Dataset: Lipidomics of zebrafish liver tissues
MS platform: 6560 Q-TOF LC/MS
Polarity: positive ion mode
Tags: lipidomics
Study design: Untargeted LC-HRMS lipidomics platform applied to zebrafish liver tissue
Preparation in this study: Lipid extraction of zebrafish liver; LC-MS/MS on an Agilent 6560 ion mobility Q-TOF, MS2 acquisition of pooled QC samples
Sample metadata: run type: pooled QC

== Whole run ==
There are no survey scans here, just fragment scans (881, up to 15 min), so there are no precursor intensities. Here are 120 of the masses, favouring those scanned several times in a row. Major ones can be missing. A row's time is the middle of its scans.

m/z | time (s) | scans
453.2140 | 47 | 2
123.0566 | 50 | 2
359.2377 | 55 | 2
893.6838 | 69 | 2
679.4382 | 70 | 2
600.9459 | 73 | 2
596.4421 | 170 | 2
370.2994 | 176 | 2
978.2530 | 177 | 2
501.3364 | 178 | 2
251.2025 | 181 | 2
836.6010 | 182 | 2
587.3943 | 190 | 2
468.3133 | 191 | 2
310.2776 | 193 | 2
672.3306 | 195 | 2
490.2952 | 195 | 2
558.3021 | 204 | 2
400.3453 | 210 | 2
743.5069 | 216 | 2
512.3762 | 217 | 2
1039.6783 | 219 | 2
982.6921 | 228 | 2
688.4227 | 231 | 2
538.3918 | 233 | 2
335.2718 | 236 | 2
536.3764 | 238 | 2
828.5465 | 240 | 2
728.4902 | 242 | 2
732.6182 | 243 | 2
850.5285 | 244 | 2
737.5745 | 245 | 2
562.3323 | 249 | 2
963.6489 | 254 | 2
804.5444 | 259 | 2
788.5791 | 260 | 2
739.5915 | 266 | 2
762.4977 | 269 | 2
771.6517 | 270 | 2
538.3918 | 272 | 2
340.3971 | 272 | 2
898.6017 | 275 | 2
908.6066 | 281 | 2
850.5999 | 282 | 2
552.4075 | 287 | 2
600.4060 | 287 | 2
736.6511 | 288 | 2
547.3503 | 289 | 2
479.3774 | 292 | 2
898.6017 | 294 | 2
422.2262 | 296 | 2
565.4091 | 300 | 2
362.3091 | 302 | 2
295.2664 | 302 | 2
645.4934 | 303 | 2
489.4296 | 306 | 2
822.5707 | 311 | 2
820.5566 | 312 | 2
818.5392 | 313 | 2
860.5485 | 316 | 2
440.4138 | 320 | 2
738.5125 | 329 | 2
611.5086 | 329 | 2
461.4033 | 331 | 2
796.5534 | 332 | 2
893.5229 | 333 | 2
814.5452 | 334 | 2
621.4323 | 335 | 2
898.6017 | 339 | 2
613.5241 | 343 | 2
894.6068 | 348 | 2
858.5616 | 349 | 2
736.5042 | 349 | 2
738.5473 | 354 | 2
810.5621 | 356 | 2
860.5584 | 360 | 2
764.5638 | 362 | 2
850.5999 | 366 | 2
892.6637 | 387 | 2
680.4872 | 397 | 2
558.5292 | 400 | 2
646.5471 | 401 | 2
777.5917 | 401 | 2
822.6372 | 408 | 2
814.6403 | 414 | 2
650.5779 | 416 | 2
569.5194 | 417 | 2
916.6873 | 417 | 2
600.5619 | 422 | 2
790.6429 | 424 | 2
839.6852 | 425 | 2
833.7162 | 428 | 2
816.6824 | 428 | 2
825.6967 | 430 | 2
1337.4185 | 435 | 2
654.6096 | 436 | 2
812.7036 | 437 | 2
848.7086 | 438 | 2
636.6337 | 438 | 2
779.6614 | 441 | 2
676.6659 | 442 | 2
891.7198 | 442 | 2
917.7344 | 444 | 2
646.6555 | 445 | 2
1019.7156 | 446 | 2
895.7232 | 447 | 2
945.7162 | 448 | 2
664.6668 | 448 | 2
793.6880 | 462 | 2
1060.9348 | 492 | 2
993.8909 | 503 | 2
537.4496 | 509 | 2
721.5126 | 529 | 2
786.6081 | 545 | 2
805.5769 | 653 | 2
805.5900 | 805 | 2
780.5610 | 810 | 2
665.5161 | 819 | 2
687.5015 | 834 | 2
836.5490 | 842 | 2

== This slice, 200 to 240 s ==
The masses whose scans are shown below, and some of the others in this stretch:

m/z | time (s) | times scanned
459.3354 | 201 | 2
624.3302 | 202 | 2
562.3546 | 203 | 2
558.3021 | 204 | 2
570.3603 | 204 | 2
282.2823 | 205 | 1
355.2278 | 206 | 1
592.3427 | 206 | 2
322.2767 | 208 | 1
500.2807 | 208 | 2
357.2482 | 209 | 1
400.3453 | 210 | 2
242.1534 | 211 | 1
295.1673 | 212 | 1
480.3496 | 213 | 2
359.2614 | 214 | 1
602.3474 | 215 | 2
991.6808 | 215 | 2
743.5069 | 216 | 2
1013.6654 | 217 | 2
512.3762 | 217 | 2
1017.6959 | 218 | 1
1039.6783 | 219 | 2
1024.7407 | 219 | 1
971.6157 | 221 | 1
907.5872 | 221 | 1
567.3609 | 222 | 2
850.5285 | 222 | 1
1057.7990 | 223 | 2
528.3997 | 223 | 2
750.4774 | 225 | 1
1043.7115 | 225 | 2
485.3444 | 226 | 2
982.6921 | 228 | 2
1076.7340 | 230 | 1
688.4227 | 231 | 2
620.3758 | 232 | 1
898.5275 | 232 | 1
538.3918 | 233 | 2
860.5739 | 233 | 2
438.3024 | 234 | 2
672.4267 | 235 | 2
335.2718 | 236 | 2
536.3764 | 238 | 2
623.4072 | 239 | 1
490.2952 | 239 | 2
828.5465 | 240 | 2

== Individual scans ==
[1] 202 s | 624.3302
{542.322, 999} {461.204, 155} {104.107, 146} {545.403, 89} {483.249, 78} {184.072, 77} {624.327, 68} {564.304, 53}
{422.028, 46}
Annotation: A weak lead: PC 22:4;O, C30H52NO9P, [M+Na]+. (p = 0.59).
Peak assignments:
624.327: precursor
564.304: C28H48NNaO7P+ loss of C2H4O2
461.204: C23H35NaO6P+
104.107: C5H14NO+

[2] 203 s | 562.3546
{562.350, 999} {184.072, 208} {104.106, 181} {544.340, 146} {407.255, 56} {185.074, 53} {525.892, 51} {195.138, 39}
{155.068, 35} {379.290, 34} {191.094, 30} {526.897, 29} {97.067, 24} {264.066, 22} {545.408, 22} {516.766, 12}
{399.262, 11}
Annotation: Tentative composition C28H53NO8P+.

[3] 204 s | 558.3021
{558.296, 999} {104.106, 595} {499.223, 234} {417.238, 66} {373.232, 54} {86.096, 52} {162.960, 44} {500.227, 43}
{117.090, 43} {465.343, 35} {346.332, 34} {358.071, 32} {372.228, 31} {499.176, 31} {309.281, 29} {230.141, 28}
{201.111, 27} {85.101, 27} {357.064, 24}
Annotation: Likely the lipid LPC 18:2 (C26H50NO7P, [M+K]+). (p = 0.74).
Peak assignments:
558.296: precursor
499.223: C23H41KO7P+ loss of C3H9N
346.332: C20H44NO3+
201.111: C10H17O4+
117.090: C6H13O2+
104.106: C5H14NO+
86.096: C5H12N+
85.101: C6H13+

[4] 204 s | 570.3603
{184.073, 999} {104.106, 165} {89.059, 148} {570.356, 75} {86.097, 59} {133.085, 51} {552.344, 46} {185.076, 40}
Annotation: LPC 22:5, C30H52NO7P, [M+H]+; lysophosphatidylcholine by its class-specific fragments.
Peak assignments:
570.356: precursor
552.344: C30H51NO6P+ loss of H2O
184.073: C5H15NO4P+
104.106: C5H14NO+
86.097: C5H12N+

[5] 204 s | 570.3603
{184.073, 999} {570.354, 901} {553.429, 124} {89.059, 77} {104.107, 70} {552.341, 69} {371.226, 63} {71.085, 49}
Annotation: Level 3: LPC 22:5 | C30H52NO7P | [M+H]+. The chain is known only by its carbons and double bonds.
Peak assignments:
570.354: precursor
552.341: C30H51NO6P+ loss of H2O
184.073: C5H15NO4P+
104.107: C5H14NO+
71.085: C5H11+

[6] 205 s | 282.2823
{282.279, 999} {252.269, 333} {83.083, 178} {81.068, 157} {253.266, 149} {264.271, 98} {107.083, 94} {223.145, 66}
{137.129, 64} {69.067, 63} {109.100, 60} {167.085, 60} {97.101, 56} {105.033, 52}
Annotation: Ion formula C18H36NO+; adduct and structure open.

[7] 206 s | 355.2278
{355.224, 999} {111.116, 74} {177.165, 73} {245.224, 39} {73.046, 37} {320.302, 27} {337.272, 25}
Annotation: Tentative composition C23H31O3+. A better scan would help confirm this.

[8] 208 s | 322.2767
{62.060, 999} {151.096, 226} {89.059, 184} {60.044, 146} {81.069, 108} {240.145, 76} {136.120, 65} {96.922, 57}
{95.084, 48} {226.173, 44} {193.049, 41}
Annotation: Fragments are those of a N-acylethanolamine. Mass fits NAE 18:3, C20H35NO2, as [M+H]+.
Peak assignments:
81.069: C6H9+
62.060: C2H8NO+
60.044: C2H6NO+

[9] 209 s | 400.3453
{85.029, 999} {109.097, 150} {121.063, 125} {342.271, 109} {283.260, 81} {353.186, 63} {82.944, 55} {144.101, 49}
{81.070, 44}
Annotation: acylcarnitine; CAR 16:0; C23H45NO4; [M+H]+.
Peak assignments:
144.101: C7H14NO2+
85.029: C4H5O2+
81.070: C6H9+

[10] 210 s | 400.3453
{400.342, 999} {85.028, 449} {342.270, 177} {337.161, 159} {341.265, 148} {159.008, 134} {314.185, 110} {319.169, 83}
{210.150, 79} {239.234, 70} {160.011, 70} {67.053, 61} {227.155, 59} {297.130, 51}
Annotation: Ion formula C23H46NO4+; adduct and structure open.

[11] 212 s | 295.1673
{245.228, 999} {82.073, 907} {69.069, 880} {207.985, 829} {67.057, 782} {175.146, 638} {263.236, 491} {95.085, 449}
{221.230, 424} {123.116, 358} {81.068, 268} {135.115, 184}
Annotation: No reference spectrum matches. No formula scored well. Fragments with one fitting formula: 123.116 C9H15+, 69.069 C5H9+.

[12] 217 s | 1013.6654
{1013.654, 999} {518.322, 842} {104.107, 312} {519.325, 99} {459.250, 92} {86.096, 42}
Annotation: Ion formula C48H100N2NaO14P2+; adduct and structure open. (p = 0.99). Likely class: Glycerophospholipids.
Peak assignments:
1013.654: precursor
104.107: C5H14NO+
86.096: C5H12N+

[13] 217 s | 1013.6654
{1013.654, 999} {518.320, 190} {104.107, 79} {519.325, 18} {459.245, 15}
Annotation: Ion formula C48H100N2NaO14P2+; adduct and structure open. (p = 0.99). Likely class: Glycerophospholipids.
Peak assignments:
1013.654: precursor
104.107: C5H14NO+

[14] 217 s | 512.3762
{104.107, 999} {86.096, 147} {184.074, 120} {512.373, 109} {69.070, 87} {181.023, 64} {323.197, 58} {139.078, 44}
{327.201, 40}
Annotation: Likely formula C25H54NO7P ([M+H]+, ion C25H55NO7P+). (p = 0.92). Likely class: Glycerophospholipids.
Peak assignments:
512.373: precursor
323.197: C15H32O5P+
184.074: C5H15NO4P+
104.107: C5H14NO+
86.096: C5H12N+
69.070: C5H9+

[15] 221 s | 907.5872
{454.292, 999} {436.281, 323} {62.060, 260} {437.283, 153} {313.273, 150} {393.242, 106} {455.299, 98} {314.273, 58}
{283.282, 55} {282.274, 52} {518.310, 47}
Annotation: Ion formula C42H89N2O14P2+; adduct and structure open. (p = 1.00). Likely class: Glycerophospholipids.
Peak assignments:
518.310: C22H49NO10P+
436.281: C21H43NO6P+
313.273: C19H37O3+
62.060: C2H8NO+

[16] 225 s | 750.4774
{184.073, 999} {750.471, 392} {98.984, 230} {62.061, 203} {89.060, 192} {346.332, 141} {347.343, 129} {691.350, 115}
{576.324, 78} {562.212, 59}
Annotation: Tentative composition C41H69NO9P+. (p = 0.51).
Peak assignments:
750.471: precursor
346.332: C20H44NO3+
184.073: C5H15NO4P+
98.984: H4O4P+
62.061: C2H8NO+

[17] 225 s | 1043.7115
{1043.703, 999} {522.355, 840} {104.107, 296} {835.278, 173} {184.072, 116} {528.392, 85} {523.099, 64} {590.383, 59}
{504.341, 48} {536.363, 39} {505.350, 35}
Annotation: Tentative composition C52H105N2O14P2+.

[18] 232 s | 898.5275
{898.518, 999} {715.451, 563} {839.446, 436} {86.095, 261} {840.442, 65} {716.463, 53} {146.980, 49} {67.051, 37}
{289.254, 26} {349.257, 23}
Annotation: Likely formula C48H78NO11P ([M+Na]+, ion C48H78NNaO11P+). (p = 0.87). Likely class: Glycerophospholipids.
Peak assignments:
898.518: precursor
840.442: C44H68NNaO11P+ loss of C4H10
839.446: C45H69NaO11P+ loss of C3H9N
349.257: C18H37O6+
289.254: C20H33O+
86.095: C5H12N+

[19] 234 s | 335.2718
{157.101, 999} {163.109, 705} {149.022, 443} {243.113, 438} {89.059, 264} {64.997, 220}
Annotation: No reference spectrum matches. No formula scored well. Fragments with one fitting formula: 157.101 C12H13+, 89.059 C4H9O2+.

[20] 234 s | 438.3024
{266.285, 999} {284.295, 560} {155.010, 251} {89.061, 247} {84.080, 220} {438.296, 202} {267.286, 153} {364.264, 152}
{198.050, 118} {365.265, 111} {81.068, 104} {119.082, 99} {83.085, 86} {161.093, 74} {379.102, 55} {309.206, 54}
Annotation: Likely formula C21H44NO6P ([M+H]+, ion C21H45NO6P+). (p = 0.92). Likely class: Glycerophospholipids.
Peak assignments:
438.296: precursor
284.295: C18H38NO+
266.285: C18H36N+
155.010: C3H8O5P+
84.080: C5H10N+
83.085: C6H11+

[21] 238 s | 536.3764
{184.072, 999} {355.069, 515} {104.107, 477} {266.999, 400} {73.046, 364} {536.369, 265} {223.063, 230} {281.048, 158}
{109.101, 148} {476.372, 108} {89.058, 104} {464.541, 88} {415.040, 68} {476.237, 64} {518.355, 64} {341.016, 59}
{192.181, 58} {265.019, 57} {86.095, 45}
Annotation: Lipid: LPC 19:1 (C27H54NO7P, [M+H]+). Double-bond position and branching are not determined.
Peak assignments:
536.369: precursor
184.072: C5H15NO4P+
109.101: C8H13+
104.107: C5H14NO+

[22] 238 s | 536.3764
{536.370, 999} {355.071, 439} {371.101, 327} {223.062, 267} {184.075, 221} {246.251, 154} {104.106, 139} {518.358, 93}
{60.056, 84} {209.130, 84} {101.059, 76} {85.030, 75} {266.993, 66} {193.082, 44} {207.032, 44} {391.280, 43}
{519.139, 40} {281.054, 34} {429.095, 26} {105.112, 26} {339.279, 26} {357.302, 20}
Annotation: LPC 19:1, C27H54NO7P, [M+H]+; lysophosphatidylcholine by its class-specific fragments.
Peak assignments:
536.370: precursor
518.358: C27H53NO6P+ loss of H2O
209.130: C9H22O3P+
184.075: C12H10NO+
104.106: C5H14NO+
101.059: C5H9O2+

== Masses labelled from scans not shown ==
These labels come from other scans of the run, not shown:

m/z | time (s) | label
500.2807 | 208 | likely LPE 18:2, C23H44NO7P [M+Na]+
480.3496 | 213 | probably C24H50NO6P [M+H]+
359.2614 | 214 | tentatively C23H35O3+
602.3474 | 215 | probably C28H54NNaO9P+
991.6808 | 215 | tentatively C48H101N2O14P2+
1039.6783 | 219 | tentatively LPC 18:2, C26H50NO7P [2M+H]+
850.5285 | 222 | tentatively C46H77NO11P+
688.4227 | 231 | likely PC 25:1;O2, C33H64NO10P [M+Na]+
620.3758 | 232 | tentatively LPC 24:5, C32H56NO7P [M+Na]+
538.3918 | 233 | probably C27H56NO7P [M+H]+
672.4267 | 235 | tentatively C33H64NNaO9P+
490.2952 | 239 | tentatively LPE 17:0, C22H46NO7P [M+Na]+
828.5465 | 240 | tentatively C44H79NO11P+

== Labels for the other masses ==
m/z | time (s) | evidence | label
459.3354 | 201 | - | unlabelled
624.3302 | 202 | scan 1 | tentatively PC 22:4;O, C30H52NO9P [M+Na]+
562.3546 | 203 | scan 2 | tentatively C28H53NO8P+
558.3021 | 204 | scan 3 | likely LPC 18:2, C26H50NO7P [M+K]+
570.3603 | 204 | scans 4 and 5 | LPC 22:5, C30H52NO7P [M+H]+
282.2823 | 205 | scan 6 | probably C18H36NO+
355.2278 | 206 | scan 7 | tentatively C23H31O3+
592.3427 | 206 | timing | probably [M+Na]+ of the molecule that gives 570.3603 (LPC 22:5)
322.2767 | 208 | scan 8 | NAE 18:3, C20H35NO2 [M+H]+
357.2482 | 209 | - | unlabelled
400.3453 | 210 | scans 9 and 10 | CAR 16:0, C23H45NO4 [M+H]+
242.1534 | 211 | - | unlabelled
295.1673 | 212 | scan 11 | unlabelled
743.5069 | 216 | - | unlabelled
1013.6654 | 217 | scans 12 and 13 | C48H100N2NaO14P2+
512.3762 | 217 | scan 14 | probably C25H54NO7P [M+H]+
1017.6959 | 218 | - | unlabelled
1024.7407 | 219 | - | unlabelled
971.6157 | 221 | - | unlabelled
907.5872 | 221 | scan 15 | C42H89N2O14P2+
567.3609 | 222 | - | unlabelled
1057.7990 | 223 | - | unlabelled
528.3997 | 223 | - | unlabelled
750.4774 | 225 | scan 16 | tentatively C41H69NO9P+
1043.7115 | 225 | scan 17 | tentatively C52H105N2O14P2+
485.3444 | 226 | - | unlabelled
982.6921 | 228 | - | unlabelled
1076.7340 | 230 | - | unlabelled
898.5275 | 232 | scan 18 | probably C48H78NO11P [M+Na]+
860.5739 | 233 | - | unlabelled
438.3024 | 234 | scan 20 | probably C21H44NO6P [M+H]+
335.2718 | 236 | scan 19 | unlabelled
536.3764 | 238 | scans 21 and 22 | LPC 19:1, C27H54NO7P [M+H]+
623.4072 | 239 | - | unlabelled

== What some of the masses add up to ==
- At 204 s, 2 masses probably come from one molecule, LPC 22:5 (C30H52NO7P): 570.3603 [M+H]+ and 592.3427 [M+Na]+.